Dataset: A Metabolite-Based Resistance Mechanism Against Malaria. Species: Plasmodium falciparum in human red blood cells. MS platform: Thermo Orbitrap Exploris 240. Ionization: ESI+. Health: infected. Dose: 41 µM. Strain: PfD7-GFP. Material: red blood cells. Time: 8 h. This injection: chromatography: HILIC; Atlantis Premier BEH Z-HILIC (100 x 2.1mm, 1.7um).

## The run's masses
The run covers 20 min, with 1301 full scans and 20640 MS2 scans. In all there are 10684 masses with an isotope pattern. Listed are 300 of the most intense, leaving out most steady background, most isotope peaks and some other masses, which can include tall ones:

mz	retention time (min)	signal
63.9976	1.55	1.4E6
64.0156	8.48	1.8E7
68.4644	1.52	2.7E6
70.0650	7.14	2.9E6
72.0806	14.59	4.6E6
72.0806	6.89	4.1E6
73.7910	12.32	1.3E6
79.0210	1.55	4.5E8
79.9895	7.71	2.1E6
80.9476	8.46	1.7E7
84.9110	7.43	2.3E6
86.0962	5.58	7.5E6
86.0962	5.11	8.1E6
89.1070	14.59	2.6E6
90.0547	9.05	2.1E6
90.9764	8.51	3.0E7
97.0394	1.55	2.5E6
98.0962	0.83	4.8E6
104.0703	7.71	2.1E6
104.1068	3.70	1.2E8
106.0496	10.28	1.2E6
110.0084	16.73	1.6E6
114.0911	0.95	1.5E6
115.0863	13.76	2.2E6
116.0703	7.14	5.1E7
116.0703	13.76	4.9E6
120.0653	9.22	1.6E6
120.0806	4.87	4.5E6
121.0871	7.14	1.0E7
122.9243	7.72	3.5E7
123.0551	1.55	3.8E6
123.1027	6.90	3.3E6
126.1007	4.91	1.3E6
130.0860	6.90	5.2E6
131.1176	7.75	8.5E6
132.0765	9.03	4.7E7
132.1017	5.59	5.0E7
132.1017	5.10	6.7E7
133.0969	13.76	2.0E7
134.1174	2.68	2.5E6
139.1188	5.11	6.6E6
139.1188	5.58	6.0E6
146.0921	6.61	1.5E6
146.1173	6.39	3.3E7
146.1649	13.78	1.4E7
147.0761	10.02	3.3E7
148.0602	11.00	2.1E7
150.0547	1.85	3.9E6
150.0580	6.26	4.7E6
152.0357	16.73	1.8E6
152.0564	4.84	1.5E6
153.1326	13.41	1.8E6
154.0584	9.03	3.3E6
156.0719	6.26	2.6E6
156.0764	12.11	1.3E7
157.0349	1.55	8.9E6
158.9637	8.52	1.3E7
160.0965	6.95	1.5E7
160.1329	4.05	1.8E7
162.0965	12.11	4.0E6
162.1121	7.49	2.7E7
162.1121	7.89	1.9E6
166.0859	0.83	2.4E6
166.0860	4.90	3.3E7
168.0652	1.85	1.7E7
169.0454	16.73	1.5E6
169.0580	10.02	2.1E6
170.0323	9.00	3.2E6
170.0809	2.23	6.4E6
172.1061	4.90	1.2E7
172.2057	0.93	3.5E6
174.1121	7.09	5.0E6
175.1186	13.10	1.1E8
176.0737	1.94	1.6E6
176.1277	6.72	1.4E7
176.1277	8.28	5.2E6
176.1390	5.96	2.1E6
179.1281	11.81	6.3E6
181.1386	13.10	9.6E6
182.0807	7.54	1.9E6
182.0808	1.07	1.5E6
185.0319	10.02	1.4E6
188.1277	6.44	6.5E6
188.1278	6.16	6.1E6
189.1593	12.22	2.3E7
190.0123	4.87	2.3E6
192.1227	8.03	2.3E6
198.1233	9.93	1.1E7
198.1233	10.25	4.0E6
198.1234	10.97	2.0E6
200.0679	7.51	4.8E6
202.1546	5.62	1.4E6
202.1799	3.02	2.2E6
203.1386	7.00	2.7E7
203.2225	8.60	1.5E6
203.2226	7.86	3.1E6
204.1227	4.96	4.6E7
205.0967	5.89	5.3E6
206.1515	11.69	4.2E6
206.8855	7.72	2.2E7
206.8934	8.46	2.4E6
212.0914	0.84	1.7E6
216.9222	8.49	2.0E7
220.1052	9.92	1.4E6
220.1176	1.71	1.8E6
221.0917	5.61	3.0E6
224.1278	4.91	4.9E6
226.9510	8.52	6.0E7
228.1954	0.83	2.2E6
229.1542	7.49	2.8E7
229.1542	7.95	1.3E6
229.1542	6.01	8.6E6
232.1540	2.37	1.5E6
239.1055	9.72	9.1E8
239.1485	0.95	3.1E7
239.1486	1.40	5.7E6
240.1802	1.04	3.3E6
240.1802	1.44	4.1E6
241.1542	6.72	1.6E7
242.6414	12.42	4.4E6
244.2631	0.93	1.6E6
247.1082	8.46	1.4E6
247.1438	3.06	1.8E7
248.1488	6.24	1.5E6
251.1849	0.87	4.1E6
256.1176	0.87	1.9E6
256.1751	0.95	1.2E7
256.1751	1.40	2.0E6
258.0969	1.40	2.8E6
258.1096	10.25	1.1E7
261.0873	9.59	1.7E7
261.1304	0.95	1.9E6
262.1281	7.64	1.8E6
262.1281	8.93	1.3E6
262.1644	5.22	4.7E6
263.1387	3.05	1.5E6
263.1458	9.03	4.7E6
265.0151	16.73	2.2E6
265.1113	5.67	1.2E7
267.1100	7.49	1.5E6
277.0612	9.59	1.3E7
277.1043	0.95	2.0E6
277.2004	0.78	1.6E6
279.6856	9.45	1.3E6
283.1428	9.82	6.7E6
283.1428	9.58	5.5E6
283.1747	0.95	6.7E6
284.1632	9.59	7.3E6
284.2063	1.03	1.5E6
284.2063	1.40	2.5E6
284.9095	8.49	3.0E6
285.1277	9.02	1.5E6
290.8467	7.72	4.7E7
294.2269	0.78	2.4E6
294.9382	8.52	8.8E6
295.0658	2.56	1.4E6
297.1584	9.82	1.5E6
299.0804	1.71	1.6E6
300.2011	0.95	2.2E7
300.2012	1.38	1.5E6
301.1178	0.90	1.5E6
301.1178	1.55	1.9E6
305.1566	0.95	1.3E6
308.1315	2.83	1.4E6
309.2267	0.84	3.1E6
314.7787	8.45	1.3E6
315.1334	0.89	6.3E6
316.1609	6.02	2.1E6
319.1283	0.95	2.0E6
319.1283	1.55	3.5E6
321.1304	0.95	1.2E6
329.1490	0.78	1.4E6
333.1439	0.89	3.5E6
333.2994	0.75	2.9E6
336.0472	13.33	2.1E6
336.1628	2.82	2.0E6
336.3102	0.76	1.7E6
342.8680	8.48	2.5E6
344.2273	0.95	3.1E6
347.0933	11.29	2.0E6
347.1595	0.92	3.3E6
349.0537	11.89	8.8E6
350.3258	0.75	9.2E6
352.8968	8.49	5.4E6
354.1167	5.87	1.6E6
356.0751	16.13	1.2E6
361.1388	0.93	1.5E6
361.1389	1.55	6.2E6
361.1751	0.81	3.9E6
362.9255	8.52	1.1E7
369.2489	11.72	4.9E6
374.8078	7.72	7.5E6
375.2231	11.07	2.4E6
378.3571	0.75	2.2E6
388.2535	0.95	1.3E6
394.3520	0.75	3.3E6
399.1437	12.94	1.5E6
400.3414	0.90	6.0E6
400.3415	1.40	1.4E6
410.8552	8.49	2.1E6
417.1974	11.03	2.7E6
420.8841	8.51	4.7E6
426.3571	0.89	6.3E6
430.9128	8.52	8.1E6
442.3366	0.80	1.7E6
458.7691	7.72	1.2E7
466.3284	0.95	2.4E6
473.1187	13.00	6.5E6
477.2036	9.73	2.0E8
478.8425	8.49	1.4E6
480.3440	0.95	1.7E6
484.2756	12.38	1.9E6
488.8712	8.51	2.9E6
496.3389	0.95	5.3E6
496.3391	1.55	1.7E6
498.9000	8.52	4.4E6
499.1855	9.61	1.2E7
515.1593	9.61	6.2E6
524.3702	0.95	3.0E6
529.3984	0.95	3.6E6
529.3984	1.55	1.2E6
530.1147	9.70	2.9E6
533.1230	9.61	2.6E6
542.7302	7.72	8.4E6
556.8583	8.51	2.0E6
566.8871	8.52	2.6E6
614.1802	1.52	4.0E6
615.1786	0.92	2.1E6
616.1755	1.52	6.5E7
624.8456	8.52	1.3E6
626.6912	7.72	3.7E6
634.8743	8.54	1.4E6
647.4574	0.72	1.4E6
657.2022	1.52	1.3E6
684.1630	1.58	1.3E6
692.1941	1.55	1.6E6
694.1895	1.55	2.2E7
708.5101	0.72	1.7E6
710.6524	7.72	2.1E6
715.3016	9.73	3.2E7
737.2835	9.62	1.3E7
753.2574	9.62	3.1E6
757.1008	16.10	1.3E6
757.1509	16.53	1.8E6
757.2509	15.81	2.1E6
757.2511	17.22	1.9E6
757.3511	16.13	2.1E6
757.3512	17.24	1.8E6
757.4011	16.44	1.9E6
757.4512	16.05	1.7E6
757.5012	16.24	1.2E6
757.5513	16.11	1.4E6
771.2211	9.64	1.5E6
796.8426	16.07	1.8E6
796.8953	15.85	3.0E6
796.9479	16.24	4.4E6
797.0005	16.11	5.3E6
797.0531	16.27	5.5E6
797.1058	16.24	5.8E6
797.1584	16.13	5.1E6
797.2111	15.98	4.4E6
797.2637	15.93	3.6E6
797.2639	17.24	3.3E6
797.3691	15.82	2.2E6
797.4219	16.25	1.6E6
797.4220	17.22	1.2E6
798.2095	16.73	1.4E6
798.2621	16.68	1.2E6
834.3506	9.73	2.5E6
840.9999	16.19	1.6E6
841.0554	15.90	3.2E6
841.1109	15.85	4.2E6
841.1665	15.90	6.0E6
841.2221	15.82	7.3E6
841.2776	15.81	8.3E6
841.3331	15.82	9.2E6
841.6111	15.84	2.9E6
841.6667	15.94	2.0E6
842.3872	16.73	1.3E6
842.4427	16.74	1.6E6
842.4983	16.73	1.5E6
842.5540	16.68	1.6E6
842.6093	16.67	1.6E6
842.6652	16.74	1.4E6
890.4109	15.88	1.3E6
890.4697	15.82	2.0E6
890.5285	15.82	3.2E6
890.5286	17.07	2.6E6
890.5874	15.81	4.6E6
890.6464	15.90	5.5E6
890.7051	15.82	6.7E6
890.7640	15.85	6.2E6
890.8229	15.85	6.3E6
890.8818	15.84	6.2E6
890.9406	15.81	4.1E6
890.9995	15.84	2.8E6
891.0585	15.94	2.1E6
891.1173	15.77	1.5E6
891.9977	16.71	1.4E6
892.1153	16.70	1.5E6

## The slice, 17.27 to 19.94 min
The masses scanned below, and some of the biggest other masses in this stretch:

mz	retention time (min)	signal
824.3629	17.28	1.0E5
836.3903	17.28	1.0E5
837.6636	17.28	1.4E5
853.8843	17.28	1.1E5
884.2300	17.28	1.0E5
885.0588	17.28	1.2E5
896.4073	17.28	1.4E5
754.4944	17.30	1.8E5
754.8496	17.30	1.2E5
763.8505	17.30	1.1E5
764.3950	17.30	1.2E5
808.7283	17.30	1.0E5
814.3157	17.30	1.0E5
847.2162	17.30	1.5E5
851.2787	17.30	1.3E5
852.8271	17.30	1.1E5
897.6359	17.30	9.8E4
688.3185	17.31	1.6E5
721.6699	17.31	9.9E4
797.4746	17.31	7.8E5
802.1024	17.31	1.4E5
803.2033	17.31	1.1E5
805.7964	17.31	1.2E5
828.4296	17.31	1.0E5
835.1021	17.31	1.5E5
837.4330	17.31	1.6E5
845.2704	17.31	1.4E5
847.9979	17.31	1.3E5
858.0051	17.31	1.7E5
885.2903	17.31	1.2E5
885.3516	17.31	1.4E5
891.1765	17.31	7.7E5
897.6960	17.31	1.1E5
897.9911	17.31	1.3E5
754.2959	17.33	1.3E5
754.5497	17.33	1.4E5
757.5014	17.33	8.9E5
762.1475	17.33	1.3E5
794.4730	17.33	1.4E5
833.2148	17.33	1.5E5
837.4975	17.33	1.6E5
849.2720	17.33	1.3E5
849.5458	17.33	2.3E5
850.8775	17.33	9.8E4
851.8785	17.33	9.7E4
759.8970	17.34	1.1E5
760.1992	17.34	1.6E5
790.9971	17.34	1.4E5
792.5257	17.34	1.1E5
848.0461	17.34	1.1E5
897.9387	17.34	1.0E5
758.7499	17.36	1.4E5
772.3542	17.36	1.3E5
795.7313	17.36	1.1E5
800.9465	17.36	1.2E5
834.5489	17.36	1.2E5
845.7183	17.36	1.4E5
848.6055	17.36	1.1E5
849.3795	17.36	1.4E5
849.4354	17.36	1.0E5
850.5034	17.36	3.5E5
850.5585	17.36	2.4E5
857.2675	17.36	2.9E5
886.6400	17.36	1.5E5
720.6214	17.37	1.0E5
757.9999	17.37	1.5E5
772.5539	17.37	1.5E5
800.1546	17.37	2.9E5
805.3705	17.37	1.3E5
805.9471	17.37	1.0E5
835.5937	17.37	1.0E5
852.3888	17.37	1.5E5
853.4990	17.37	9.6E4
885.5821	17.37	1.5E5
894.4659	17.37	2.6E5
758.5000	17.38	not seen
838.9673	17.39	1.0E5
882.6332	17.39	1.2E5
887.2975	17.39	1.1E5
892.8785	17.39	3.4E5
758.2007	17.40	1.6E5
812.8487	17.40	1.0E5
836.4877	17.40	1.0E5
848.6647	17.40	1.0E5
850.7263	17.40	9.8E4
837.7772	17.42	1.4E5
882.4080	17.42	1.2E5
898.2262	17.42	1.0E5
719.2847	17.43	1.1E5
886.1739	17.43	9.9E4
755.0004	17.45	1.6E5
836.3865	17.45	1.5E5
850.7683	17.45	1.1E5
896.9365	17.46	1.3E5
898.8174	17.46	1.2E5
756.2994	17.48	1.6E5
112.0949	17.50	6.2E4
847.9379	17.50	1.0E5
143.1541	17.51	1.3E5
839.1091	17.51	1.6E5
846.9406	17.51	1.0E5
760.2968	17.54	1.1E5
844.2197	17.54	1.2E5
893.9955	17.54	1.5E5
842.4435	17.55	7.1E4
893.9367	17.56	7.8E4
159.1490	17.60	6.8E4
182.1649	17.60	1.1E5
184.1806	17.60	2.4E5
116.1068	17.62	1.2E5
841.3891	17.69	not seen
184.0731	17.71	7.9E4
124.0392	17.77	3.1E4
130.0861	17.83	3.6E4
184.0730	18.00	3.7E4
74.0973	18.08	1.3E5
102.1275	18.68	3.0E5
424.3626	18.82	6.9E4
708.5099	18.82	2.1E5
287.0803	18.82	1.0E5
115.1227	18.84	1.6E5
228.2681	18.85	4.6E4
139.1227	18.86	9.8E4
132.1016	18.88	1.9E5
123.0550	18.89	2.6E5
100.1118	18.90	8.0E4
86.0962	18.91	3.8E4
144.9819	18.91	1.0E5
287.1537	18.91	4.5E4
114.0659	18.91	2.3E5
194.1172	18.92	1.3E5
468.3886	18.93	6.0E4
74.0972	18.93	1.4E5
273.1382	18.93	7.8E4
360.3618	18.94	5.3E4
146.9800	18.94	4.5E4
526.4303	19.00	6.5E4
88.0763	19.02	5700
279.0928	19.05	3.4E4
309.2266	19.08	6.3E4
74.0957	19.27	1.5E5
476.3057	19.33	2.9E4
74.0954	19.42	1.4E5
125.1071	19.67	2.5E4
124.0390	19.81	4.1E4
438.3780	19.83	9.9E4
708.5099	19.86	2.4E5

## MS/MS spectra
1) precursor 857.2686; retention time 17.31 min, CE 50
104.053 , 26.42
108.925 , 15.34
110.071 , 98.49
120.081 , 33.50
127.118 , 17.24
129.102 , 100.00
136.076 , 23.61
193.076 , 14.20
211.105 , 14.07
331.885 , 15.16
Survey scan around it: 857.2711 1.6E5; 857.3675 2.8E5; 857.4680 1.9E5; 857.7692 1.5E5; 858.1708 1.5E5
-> Fragments with one fitting formula: 136.076 C8H10NO+, 129.102 C6H13N2O+, 120.081 C8H10N+, 110.071 C5H8N3+. Possible markers: 136.076 (tyrosine immonium), 120.081 (phenylalanine immonium), 110.071 (histidine immonium). Formula: undetermined. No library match. The spectrum may be mixed.

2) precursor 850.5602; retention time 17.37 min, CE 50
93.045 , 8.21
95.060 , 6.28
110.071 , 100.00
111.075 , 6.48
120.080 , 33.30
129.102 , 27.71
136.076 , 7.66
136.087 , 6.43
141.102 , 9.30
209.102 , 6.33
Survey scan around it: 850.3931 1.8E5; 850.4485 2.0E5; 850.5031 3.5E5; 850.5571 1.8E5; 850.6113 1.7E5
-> Fragments with one fitting formula: 141.102 C7H13N2O+, 136.076 C8H10NO+, 129.102 C6H13N2O+, 120.080 C8H10N+, 110.071 C5H8N3+, 95.060 C5H7N2+, 93.045 C5H5N2+. Possible markers: 120.080 (phenylalanine immonium), 110.071 (histidine immonium). Formula: undetermined. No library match. The spectrum may be mixed.

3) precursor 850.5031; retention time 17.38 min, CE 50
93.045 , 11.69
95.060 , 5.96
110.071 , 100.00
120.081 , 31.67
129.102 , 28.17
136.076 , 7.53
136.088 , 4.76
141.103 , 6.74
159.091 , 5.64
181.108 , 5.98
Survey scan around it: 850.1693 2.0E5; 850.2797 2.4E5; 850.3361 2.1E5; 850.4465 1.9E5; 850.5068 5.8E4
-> Fragments with one fitting formula: 159.091 C10H11N2+, 136.076 C8H10NO+, 129.102 C6H13N2O+, 120.081 C8H10N+, 110.071 C5H8N3+, 95.060 C5H7N2+, 93.045 C5H5N2+. Possible markers: 120.081 (phenylalanine immonium), 110.071 (histidine immonium). Formula: undetermined. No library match. The spectrum may be mixed.

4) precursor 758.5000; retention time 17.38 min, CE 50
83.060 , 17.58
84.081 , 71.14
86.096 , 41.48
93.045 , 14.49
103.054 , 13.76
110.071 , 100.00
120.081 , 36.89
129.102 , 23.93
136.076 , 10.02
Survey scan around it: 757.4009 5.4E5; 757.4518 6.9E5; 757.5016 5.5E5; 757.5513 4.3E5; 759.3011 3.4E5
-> Fragments with one fitting formula: 136.076 C8H10NO+, 129.102 C6H13N2O+, 120.081 C8H10N+, 110.071 C5H8N3+, 103.054 C8H7+, 93.045 C5H5N2+, 86.096 C5H12N+, 84.081 C5H10N+, 83.060 C4H7N2+. Possible markers: 120.081 (phenylalanine immonium), 110.071 (histidine immonium), 86.096 (leucine or isoleucine immonium). Formula: undetermined. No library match.

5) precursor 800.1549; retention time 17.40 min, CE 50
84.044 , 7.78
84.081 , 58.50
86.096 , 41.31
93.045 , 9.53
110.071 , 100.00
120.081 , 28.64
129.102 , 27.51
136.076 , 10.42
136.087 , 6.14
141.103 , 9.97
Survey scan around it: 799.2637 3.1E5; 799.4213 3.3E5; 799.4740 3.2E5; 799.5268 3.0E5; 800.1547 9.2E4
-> Fragments with one fitting formula: 136.076 C8H10NO+, 129.102 C6H13N2O+, 120.081 C8H10N+, 110.071 C5H8N3+, 93.045 C5H5N2+, 86.096 C5H12N+, 84.081 C5H10N+, 84.044 C4H6NO+. Possible markers: 120.081 (phenylalanine immonium), 110.071 (histidine immonium), 86.096 (leucine or isoleucine immonium). Formula: undetermined. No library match. The spectrum may be mixed.

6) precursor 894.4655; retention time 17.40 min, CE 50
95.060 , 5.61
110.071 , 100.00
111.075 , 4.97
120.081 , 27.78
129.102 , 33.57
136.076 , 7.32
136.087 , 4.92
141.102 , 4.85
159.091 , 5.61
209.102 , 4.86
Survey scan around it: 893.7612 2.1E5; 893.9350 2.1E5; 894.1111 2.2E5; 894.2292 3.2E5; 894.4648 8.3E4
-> Fragments with one fitting formula: 159.091 C10H11N2+, 136.076 C8H10NO+, 129.102 C6H13N2O+, 120.081 C8H10N+, 110.071 C5H8N3+, 95.060 C5H7N2+. Possible markers: 120.081 (phenylalanine immonium), 110.071 (histidine immonium). Formula: undetermined. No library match. The spectrum may be mixed.

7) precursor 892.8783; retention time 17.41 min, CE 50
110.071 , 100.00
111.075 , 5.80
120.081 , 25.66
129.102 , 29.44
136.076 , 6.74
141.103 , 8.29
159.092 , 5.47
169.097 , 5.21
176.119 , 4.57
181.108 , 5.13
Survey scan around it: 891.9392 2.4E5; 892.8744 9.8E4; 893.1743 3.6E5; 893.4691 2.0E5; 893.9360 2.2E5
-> Fragments with one fitting formula: 169.097 C8H13N2O2+, 159.092 C10H11N2+, 136.076 C8H10NO+, 129.102 C6H13N2O+, 120.081 C8H10N+, 110.071 C5H8N3+. Possible markers: 120.081 (phenylalanine immonium), 110.071 (histidine immonium). Formula: undetermined. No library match. The spectrum may be mixed.

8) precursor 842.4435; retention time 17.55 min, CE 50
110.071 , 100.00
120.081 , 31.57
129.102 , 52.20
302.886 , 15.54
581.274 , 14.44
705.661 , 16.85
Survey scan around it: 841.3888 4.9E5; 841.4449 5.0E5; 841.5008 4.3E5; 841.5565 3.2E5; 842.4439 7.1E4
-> Fragments with one fitting formula: 129.102 C6H13N2O+, 120.081 C8H10N+, 110.071 C5H8N3+. Possible markers: 120.081 (phenylalanine immonium), 110.071 (histidine immonium). Formula: undetermined. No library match. The spectrum may be mixed.

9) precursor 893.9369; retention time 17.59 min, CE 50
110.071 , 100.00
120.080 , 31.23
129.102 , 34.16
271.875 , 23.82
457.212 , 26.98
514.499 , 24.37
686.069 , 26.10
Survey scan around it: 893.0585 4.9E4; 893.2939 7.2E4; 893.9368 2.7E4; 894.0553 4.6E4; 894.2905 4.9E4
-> Fragments with one fitting formula: 129.102 C6H13N2O+, 120.080 C8H10N+, 110.071 C5H8N3+. Possible markers: 120.080 (phenylalanine immonium), 110.071 (histidine immonium). Formula: undetermined. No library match. The spectrum may be mixed.

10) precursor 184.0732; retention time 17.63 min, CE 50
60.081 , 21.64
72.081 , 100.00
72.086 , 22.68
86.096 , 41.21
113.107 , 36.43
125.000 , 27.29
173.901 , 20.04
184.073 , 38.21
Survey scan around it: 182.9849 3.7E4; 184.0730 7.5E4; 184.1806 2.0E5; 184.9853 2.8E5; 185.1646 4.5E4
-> Best ion formula, uncertain: C5H15NO4P+. Class: Organic phosphoric acids and derivatives. The spectrum may be mixed.
Assigned peaks:
  60.081: C3H10N+
  72.081: C4H10N+
  86.096: C5H12N+ (loss of H3PO4)
  125.000: C2H6O4P+ (loss of C3H9N)
  184.073: C5H15NO4P+ (precursor)

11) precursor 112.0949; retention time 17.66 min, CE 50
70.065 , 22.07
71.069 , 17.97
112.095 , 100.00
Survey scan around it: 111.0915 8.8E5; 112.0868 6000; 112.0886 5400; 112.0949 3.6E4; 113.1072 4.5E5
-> The ion is C6H11N2+. What was isolated is the M+1 isotope of that ion.

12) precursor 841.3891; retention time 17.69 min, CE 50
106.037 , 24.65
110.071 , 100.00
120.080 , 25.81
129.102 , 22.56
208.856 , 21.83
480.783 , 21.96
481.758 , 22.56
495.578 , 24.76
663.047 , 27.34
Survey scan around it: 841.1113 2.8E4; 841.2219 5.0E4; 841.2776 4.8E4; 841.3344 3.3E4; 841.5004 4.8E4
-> Fragments with one fitting formula: 129.102 C6H13N2O+, 120.080 C8H10N+, 110.071 C5H8N3+. Possible markers: 120.080 (phenylalanine immonium), 110.071 (histidine immonium). Formula: undetermined. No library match.

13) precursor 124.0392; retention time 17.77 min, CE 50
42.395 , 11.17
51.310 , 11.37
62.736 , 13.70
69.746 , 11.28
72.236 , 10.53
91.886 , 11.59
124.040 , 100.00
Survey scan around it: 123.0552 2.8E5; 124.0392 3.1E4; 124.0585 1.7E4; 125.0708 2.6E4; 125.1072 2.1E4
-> The ion is C6H6NO2+. A better scan would help confirm this. The spectrum may be mixed.

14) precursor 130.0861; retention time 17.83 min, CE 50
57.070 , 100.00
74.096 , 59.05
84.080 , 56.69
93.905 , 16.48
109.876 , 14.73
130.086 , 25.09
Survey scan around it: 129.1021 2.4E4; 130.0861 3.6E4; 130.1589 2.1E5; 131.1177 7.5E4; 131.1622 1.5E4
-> Likely formula C6H11NO2 ([M+H]+, ion C6H12NO2+). The spectrum may be mixed.
Candidates for C6H11NO2 [M+H]+, with the chance of each:
  Pipecolic acid, O=C(O)C1CCCCN1 0.24
  other 0.76
Assigned peaks:
  57.070: C4H9+ (loss of C2H3NO2)
  74.096: C4H12N+ (loss of C2O2)
  84.080: C5H10N+ (loss of CH2O2)
  130.086: C6H12NO2+ (precursor)

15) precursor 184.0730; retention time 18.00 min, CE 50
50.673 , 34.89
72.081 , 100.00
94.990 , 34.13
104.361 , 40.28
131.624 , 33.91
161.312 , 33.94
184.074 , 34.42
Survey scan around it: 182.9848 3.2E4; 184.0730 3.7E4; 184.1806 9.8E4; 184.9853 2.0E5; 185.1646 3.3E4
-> The ion is C5H15NO4P+. A better scan would help confirm this. The spectrum may be mixed.

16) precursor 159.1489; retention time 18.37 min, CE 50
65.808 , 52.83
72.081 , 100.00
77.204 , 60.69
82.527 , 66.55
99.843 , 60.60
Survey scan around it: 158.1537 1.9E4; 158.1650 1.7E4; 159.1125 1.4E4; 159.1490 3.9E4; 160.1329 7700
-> The ion is C8H19N2O+. A better scan would help confirm this. Some main peaks are unassigned, so the spectrum may be mixed.

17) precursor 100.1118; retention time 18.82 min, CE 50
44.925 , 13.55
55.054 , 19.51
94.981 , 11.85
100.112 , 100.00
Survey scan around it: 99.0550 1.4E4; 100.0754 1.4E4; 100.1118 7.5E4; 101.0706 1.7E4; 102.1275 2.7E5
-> The ion is C6H14N+.

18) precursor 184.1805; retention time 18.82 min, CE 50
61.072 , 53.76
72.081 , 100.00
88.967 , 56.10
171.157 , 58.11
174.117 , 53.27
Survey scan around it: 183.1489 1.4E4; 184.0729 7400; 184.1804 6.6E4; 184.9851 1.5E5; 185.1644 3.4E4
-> Best ion formula, uncertain: C10H22N3+. Some main peaks are unassigned, so the spectrum may be mixed.

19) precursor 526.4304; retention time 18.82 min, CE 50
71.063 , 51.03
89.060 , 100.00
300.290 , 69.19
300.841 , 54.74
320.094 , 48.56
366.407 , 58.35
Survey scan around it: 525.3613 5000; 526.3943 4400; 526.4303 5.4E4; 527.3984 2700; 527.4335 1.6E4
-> Best ion formula, uncertain: C27H60NO8+. A better scan would help confirm this. Some main peaks are unassigned, so the spectrum may be mixed.

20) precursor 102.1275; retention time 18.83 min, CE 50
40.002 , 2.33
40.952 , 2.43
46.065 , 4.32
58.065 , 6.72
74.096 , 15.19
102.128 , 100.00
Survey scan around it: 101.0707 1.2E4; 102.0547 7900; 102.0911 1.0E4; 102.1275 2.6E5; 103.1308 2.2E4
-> Likely Triethylamine, CCN(CC)CC (C6H15N, [M+H]+). Class: Organonitrogen compounds.
Candidates for C6H15N [M+H]+, with the chance of each:
  Triethylamine, CCN(CC)CC 0.71
  other 0.29
Assigned peaks:
  46.065: C2H8N+ (loss of C4H8)
  58.065: C3H8N+ (loss of C3H8)
  74.096: C4H12N+ (loss of C2H4)
  102.128: C6H16N+ (precursor)

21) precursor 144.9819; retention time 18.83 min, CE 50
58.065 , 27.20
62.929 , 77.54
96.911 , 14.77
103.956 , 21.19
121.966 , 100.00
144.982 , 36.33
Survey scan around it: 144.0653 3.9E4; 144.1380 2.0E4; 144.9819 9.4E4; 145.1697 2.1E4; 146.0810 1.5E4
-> Reads as inorganic or metal-containing ion.

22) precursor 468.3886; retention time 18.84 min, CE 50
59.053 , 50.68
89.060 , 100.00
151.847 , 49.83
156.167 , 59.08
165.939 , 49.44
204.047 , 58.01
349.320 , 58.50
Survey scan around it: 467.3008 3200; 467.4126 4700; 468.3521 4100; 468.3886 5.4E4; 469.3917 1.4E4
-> Best ion formula, uncertain: C24H54NO7+. A better scan would help confirm this. Some main peaks are unassigned, so the spectrum may be mixed.

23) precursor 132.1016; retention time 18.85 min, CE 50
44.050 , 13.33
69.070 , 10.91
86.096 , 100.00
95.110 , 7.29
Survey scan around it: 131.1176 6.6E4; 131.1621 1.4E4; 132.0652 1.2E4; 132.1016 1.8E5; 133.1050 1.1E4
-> [M+H]+ of C6H13NO2; probably Leucine, CC(C)CC(N)C(=O)O or a near isomer.
Assigned peaks:
  44.050: C2H6N+ (loss of C4H8O2)
  69.070: C5H9+ (loss of CH5NO2)
  86.096: C5H12N+ (loss of CH2O2)

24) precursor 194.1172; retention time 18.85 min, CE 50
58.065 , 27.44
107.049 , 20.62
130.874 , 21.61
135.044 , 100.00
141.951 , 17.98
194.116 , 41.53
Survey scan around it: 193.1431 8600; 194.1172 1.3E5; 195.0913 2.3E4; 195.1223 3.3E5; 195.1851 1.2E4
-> Neutral losses: C3H9N to 135.044. Fragments with one fitting formula: 58.065 C3H8N+. Formula: undetermined. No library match.

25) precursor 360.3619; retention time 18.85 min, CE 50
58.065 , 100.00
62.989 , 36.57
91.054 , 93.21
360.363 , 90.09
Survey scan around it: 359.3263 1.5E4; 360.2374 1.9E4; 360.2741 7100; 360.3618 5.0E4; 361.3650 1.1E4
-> [M]+ of C25H46N; probably Cetalkonium, CCCCCCCCCCCCCCCC[N+](C)(C)Cc1ccccc1 or a near isomer. The spectrum may be mixed.
Assigned peaks:
  58.065: C3H8N+
  91.054: C7H7+
  360.363: C25H46N+ (precursor)

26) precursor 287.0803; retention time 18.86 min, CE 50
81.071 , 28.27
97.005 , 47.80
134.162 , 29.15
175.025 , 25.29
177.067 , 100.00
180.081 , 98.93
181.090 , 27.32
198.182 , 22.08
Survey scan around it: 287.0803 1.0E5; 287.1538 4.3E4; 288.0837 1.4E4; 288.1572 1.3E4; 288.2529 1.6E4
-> Tentatively CCC1(COP(C)(=O)OC)COP(C)(=O)OC1 (C9H20O6P2, [M+H]+). A better scan would help confirm this.
Candidates for C9H20O6P2 [M+H]+, with the chance of each:
  CCC1(COP(C)(=O)OC)COP(C)(=O)OC1 0.50
  other 0.50
Assigned peaks:
  81.071: C6H9+
  97.005: CH6O3P+
  177.067: C7H14O3P+

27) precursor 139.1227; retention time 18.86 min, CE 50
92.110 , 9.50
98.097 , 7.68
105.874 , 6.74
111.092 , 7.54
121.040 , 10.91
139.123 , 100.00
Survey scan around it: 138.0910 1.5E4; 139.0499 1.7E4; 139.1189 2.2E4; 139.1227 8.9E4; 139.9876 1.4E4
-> The ion is C8H15N2+.

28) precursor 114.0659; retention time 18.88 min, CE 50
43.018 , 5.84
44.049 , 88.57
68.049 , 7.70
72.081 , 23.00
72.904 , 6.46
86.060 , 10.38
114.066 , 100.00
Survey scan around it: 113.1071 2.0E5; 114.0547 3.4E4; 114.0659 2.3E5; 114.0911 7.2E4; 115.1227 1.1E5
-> Likely Creatinine, CN1CC(=O)NC1=N (C4H7N3O, [M+H]+).
Candidates for C4H7N3O [M+H]+, with the chance of each:
  Creatinine, CN1CC(=O)NC1=N 0.86
  other 0.14
Assigned peaks:
  43.018: C2H3O+ (loss of C2H5N3)
  44.049: C2H6N+ (loss of C2H2N2O)
  114.066: C4H8N3O+ (precursor)

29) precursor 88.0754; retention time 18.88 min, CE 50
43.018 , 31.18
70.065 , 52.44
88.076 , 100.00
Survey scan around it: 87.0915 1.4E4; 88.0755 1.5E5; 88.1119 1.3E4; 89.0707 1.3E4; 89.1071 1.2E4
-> Likely formula C4H9NO ([M+H]+, ion C4H10NO+).
Candidates for C4H9NO [M+H]+, with the chance of each:
  Dimethylacetamide, CC(=O)N(C)C 0.12
  3-aminobutan-2-one, CC(=O)C(C)N 0.07
  pyrrolidin-3-ol, OC1CCNC1 0.04
  2-(1-Aziridinyl)ethanol, OCCN1CC1 0.03
  other 0.74
Assigned peaks:
  43.018: C2H3O+ (loss of C2H7N)
  70.065: C4H8N+ (loss of H2O)
  88.076: C4H10NO+ (precursor)

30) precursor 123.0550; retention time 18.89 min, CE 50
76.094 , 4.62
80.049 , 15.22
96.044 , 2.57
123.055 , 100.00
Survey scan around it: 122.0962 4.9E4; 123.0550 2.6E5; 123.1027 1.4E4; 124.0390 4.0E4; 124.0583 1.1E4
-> Tentatively Nicotinamide, NC(=O)c1cccnc1 (C6H6N2O, [M+H]+).
Candidates for C6H6N2O [M+H]+, with the chance of each:
  Nicotinamide, NC(=O)c1cccnc1 0.52
  Isonicotinamide, NC(=O)c1ccncc1 0.11
  other 0.37
Assigned peaks:
  80.049: C5H6N+ (loss of HNCO)
  96.044: C5H6NO+ (loss of HCN)
  123.055: C6H7N2O+ (precursor)

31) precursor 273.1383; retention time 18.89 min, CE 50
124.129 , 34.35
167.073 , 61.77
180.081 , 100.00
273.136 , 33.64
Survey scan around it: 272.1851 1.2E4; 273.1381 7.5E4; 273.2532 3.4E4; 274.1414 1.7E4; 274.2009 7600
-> Best ion formula, uncertain: C19H17N2+.
Candidates for C19H16N2 [M+H]+, with the chance of each:
  N,N'-diphenylbenzenecarboximidamide, c1ccc(N=C(Nc2ccccc2)c2ccccc2)cc1 0.28
  N-(benzhydrylideneamino)aniline, c1ccc(NN=C(c2ccccc2)c2ccccc2)cc1 0.07
  other 0.65
Assigned peaks:
  167.073: C12H9N+•
  180.081: C13H10N+ (loss of C6H7N)
  273.136: C19H17N2+ (precursor)

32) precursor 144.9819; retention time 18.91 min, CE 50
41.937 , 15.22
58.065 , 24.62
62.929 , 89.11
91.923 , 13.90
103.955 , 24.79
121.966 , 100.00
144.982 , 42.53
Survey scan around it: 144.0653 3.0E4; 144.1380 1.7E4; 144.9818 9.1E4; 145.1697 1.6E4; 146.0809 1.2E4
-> Reads as inorganic or metal-containing ion. A better scan would help confirm this.

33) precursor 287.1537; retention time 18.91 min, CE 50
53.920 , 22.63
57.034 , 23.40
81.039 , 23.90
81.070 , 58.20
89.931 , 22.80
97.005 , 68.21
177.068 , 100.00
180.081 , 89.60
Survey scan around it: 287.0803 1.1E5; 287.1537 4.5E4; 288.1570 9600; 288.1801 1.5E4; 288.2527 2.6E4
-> Fragments with one fitting formula: 81.070 C6H9+, 57.034 C3H5O+. Formula: undetermined. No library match. The spectrum may be mixed.

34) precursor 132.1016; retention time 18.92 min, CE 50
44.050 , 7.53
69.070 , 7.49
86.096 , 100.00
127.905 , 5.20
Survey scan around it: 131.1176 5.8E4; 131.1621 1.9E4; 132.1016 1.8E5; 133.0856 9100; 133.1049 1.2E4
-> [M+H]+ of C6H13NO2; probably Leucine, CC(C)CC(N)C(=O)O or a near isomer. Class: Carboxylic acids and derivatives.
Assigned peaks:
  44.050: C2H6N+ (loss of C4H8O2)
  69.070: C5H9+ (loss of CH5NO2)
  86.096: C5H12N+ (loss of CH2O2)

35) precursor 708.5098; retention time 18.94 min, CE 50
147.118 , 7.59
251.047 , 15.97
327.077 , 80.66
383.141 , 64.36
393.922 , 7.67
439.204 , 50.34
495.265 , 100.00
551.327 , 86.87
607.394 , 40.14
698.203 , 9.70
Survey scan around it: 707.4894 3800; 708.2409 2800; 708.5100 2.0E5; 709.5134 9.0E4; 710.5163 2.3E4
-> Candidate ion formulas, none certain: C44H71NO4P+ 0.30. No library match.

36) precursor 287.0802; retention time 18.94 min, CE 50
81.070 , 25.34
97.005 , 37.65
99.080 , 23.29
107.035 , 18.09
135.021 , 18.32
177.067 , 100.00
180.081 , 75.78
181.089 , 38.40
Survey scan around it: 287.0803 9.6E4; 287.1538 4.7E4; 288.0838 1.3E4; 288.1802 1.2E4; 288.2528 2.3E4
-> Best ion formula, uncertain: C9H21O6P2+.
Candidates for C9H20O6P2 [M+H]+, with the chance of each:
  CCC1(COP(C)(=O)OC)COP(C)(=O)OC1 0.27
  other 0.73
Assigned peaks:
  81.070: C6H9+
  97.005: CH6O3P+
  99.080: C6H11O+
  177.067: C7H14O3P+

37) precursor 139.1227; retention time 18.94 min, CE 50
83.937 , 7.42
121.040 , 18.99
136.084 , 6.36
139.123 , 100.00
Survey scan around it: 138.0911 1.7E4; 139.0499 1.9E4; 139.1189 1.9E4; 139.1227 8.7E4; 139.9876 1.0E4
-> Best ion formula, uncertain: C8H15N2+.

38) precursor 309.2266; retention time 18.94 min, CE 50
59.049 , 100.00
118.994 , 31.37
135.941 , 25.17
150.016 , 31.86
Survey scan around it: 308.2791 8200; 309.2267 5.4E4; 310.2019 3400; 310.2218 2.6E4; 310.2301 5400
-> Likely formula C15H32O6 ([M+H]+, ion C15H33O6+).
Candidates for C15H32O6 [M+H]+, with the chance of each:
  PPG (5), CC(O)COC(C)COC(C)COC(C)COC(C)CO 0.42
  other 0.58
Assigned peaks:
  59.049: C3H7O+

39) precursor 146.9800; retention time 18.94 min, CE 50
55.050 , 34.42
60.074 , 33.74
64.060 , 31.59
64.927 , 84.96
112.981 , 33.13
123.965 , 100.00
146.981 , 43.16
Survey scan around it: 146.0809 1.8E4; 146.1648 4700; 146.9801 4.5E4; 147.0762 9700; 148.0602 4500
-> Reads as inorganic or metal-containing ion. A better scan would help confirm this.

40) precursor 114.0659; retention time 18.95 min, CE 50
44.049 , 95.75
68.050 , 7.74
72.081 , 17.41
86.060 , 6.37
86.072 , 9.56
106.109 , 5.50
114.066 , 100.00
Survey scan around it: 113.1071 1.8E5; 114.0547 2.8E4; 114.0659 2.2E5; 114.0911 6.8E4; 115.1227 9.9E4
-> Likely Creatinine, CN1CC(=O)NC1=N (C4H7N3O, [M+H]+). Class: Carboxylic acids and derivatives.
Candidates for C4H7N3O [M+H]+, with the chance of each:
  Creatinine, CN1CC(=O)NC1=N 0.86
  other 0.14
Assigned peaks:
  44.049: C2H6N+ (loss of C2H2N2O)
  86.072: C3H8N3+ (loss of CO)
  114.066: C4H8N3O+ (precursor)

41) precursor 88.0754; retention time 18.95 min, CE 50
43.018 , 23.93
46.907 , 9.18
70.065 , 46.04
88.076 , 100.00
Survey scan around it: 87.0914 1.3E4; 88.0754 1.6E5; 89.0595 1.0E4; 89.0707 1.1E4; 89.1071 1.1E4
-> Likely formula C4H9NO ([M+H]+, ion C4H10NO+).
Candidates for C4H9NO [M+H]+, with the chance of each:
  3-aminobut-3-en-2-ol, C=C(N)C(C)O 0.13
  2-(1-Aziridinyl)ethanol, OCCN1CC1 0.06
  (1-methylaziridin-2-yl)methanol, CN1CC1CO 0.04
  other 0.77
Assigned peaks:
  43.018: C2H3O+ (loss of C2H7N)
  70.065: C4H8N+ (loss of H2O)
  88.076: C4H10NO+ (precursor)

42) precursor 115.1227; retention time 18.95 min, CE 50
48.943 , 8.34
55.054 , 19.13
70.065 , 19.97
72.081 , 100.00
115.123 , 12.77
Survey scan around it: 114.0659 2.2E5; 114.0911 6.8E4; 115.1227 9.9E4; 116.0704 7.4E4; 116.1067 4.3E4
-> Likely formula C6H14N2 ([M+H]+, ion C6H15N2+).
Candidates for C6H14N2 [M+H]+, with the chance of each:
  2,4,5-trimethylimidazolidine, CC1NC(C)C(C)N1 0.05
  2-methyl-1,3-diazepane, CC1NCCCCN1 0.04
  N'-ethenylbutane-1,4-diamine, C=CNCCCCN 0.04
  2-(aziridin-1-yl)-2-methylpropan-1-amine, CC(C)(CN)N1CC1 0.03
  other 0.84
Assigned peaks:
  55.054: C4H7+ (loss of C2H8N2)
  70.065: C4H8N+ (loss of C2H7N)
  72.081: C4H10N+ (loss of C2H5N)
  115.123: C6H15N2+ (precursor)

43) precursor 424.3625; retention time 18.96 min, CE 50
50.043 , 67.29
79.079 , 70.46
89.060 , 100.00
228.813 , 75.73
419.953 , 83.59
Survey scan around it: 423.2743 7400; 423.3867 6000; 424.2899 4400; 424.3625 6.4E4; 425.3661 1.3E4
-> Best ion formula, uncertain: C22H50NO6+. A better scan would help confirm this. Some main peaks are unassigned, so the spectrum may be mixed.

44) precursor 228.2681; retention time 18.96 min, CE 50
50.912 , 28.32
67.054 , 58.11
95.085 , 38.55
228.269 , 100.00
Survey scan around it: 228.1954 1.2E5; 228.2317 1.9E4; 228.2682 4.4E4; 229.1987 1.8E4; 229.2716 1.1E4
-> Best ion formula, uncertain: C15H34N+. The spectrum may be mixed.

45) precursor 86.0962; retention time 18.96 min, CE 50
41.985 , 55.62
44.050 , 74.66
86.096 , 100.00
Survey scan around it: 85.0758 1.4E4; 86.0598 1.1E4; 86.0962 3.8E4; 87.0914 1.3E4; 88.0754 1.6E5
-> Likely formula C5H11N ([M+H]+, ion C5H12N+). A better scan would help confirm this.
Candidates for C5H11N [M+H]+, with the chance of each:
  Piperidine, C1CCNCC1 0.33
  other 0.67
Assigned peaks:
  44.050: C2H6N+ (loss of C3H6)
  86.096: C5H12N+ (precursor)

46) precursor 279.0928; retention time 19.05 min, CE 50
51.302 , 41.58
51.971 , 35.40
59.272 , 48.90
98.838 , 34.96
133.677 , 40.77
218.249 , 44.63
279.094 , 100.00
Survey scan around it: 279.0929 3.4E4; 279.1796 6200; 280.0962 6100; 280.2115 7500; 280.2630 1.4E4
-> Best ion formula, uncertain: C18H16OP+. A better scan would help confirm this. Some main peaks are unassigned, so the spectrum may be mixed.

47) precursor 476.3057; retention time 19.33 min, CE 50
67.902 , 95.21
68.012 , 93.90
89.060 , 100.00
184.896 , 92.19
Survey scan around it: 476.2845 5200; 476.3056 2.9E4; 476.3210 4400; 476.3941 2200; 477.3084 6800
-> Best ion formula, uncertain: C20H46NO11+. A better scan would help confirm this.
Assigned peaks:
  89.060: C4H9O2+

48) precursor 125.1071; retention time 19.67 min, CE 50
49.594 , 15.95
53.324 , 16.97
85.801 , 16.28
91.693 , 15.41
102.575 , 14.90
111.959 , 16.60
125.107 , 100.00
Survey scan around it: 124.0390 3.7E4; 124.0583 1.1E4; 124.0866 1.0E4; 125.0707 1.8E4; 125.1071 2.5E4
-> The ion is C7H13N2+. This ion alone may not settle the call.

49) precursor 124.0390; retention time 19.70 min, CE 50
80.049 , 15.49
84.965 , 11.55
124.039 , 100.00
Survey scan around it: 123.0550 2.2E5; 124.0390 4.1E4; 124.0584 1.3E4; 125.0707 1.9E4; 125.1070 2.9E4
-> Likely formula C6H5NO2 ([M+H]+, ion C6H6NO2+). A better scan would help confirm this.
Candidates for C6H5NO2 [M+H]+, with the chance of each:
  nicotinic acid, O=C(O)c1cccnc1 0.39
  Isonicotinic acid, O=C(O)c1ccncc1 0.06
  other 0.55
Assigned peaks:
  80.049: C5H6N+ (loss of CO2)
  124.039: C6H6NO2+ (precursor)

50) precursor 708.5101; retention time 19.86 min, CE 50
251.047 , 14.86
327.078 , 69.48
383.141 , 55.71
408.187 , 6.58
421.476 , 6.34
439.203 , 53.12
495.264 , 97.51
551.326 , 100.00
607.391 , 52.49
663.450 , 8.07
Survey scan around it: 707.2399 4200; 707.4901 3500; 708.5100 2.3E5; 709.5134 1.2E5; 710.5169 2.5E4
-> Candidate ion formulas, none certain: C44H71NO4P+ 0.42. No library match.

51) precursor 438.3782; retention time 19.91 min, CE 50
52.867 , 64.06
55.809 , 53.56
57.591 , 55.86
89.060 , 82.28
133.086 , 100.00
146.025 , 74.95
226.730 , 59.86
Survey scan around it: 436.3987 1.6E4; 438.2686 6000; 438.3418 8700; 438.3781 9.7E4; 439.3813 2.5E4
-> Best ion formula, uncertain: C23H52NO6+. Some main peaks are unassigned, so the spectrum may be mixed.

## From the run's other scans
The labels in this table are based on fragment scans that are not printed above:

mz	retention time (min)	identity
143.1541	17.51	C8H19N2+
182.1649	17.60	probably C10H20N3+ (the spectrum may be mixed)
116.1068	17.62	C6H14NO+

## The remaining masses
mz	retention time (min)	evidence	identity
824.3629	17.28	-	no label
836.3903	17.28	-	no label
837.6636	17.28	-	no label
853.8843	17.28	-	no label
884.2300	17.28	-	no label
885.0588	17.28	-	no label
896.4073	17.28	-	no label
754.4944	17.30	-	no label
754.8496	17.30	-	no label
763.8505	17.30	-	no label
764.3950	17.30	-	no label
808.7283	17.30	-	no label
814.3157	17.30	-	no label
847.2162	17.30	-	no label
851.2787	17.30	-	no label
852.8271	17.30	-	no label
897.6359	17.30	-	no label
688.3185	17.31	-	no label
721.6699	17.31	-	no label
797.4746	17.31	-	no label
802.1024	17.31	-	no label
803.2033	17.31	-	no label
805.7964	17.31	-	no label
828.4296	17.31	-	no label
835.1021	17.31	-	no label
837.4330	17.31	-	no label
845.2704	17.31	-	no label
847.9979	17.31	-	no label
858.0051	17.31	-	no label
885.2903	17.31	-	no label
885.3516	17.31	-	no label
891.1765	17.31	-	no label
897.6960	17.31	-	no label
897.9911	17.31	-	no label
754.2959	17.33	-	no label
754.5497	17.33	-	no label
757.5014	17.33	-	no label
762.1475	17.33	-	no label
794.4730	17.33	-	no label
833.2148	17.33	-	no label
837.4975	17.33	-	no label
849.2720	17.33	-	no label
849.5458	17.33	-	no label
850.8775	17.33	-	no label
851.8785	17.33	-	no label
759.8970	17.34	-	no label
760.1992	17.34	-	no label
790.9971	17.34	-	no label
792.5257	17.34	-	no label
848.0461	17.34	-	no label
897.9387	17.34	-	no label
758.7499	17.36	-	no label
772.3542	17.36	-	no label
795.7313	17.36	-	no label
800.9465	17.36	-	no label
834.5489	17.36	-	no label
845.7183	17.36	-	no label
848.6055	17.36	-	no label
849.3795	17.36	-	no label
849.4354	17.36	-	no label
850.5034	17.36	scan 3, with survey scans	probably an isotope peak of 850.1678
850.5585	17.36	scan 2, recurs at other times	no label (perhaps background, or a peak's tail)
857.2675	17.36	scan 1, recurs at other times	no label (perhaps background, or a peak's tail)
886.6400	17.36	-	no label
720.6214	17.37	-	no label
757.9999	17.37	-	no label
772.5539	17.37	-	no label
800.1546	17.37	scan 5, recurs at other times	no label (perhaps background, or a peak's tail)
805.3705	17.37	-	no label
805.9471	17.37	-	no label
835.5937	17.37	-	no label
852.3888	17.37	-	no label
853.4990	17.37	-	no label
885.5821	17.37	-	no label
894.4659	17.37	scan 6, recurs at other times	no label (perhaps background, or a peak's tail)
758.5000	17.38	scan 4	no label
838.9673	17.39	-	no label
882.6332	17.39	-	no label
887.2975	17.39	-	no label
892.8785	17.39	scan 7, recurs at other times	no label (perhaps background, or a peak's tail)
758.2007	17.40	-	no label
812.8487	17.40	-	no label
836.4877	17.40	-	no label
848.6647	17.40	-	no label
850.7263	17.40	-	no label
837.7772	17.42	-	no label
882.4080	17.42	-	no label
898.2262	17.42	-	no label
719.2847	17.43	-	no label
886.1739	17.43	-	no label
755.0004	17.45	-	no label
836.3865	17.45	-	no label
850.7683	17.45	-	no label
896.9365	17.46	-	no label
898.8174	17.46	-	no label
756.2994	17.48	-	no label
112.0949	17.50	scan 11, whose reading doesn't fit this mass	no label
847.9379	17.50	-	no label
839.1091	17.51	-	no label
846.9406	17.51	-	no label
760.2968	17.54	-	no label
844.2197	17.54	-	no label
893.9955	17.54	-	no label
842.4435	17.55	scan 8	no label
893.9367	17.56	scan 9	no label
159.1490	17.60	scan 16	probably C8H19N2O+ (the spectrum may be mixed)
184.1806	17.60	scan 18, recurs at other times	tentatively C10H22N3+ (the spectrum may be mixed) (perhaps background, or a peak's tail)
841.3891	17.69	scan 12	no label
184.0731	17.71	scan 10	tentatively C5H15NO4P+ (the spectrum may be mixed)
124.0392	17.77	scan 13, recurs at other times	probably C6H6NO2+ (the spectrum may be mixed) (perhaps background, or a peak's tail)
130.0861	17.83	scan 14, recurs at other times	probably C6H11NO2 [M+H]+ (the spectrum may be mixed) (perhaps background, or a peak's tail)
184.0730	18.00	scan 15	probably C5H15NO4P+ (the spectrum may be mixed)
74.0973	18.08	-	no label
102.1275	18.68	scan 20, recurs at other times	likely Triethylamine, C6H15N [M+H]+, usually a lab contaminant (perhaps background, or a peak's tail)
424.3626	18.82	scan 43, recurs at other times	tentatively C22H50NO6+ (the spectrum may be mixed) (perhaps background, or a peak's tail)
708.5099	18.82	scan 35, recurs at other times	no label (perhaps background, or a peak's tail)
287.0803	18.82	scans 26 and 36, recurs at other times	tentatively CCC1(COP(C)(=O)OC)COP(C)(=O)OC1, C9H20O6P2 [M+H]+, usually a lab contaminant (perhaps background, or a peak's tail)
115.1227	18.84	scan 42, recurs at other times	probably C6H14N2 [M+H]+ (perhaps background, or a peak's tail)
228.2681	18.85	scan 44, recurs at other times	tentatively C15H34N+ (the spectrum may be mixed) (perhaps background, or a peak's tail)
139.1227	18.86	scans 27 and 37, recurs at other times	probably C8H15N2+ (perhaps background, or a peak's tail)
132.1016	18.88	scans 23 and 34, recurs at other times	likely Leucine or an isomer, C6H13NO2 [M+H]+ (perhaps background, or a peak's tail)
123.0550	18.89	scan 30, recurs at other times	tentatively Nicotinamide, C6H6N2O [M+H]+ (perhaps background, or a peak's tail)
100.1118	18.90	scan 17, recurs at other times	probably C6H14N+ (perhaps background, or a peak's tail)
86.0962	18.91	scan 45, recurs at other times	probably C5H11N [M+H]+ (perhaps background, or a peak's tail)
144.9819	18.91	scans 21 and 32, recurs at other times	probably an inorganic or metal-containing ion (perhaps background, or a peak's tail)
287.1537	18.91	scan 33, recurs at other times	no label (perhaps background, or a peak's tail)
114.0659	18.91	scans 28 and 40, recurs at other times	likely Creatinine, C4H7N3O [M+H]+ (perhaps background, or a peak's tail)
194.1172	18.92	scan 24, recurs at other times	no label (perhaps background, or a peak's tail)
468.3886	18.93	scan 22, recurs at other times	tentatively C24H54NO7+ (the spectrum may be mixed) (perhaps background, or a peak's tail)
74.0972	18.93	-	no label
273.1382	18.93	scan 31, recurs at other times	tentatively C19H17N2+ (perhaps background, or a peak's tail)
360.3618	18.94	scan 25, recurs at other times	likely Cetalkonium or an isomer, C25H46N [M]+ (the spectrum may be mixed), usually a lab contaminant (perhaps background, or a peak's tail)
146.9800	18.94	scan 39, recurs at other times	probably an inorganic or metal-containing ion (perhaps background, or a peak's tail)
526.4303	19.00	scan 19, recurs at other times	tentatively C27H60NO8+ (the spectrum may be mixed) (perhaps background, or a peak's tail)
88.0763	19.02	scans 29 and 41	probably C4H9NO [M+H]+
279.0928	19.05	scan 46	tentatively C18H16OP+ (the spectrum may be mixed)
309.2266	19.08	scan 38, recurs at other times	probably C15H32O6 [M+H]+ (perhaps background, or a peak's tail)
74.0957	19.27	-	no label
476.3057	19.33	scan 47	tentatively C20H46NO11+
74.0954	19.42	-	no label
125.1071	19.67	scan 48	probably C7H13N2+
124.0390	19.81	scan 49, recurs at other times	probably C6H5NO2 [M+H]+ (perhaps background, or a peak's tail)
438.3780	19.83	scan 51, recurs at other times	tentatively C23H52NO6+ (the spectrum may be mixed) (perhaps background, or a peak's tail)
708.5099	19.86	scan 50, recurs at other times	no label (perhaps background, or a peak's tail)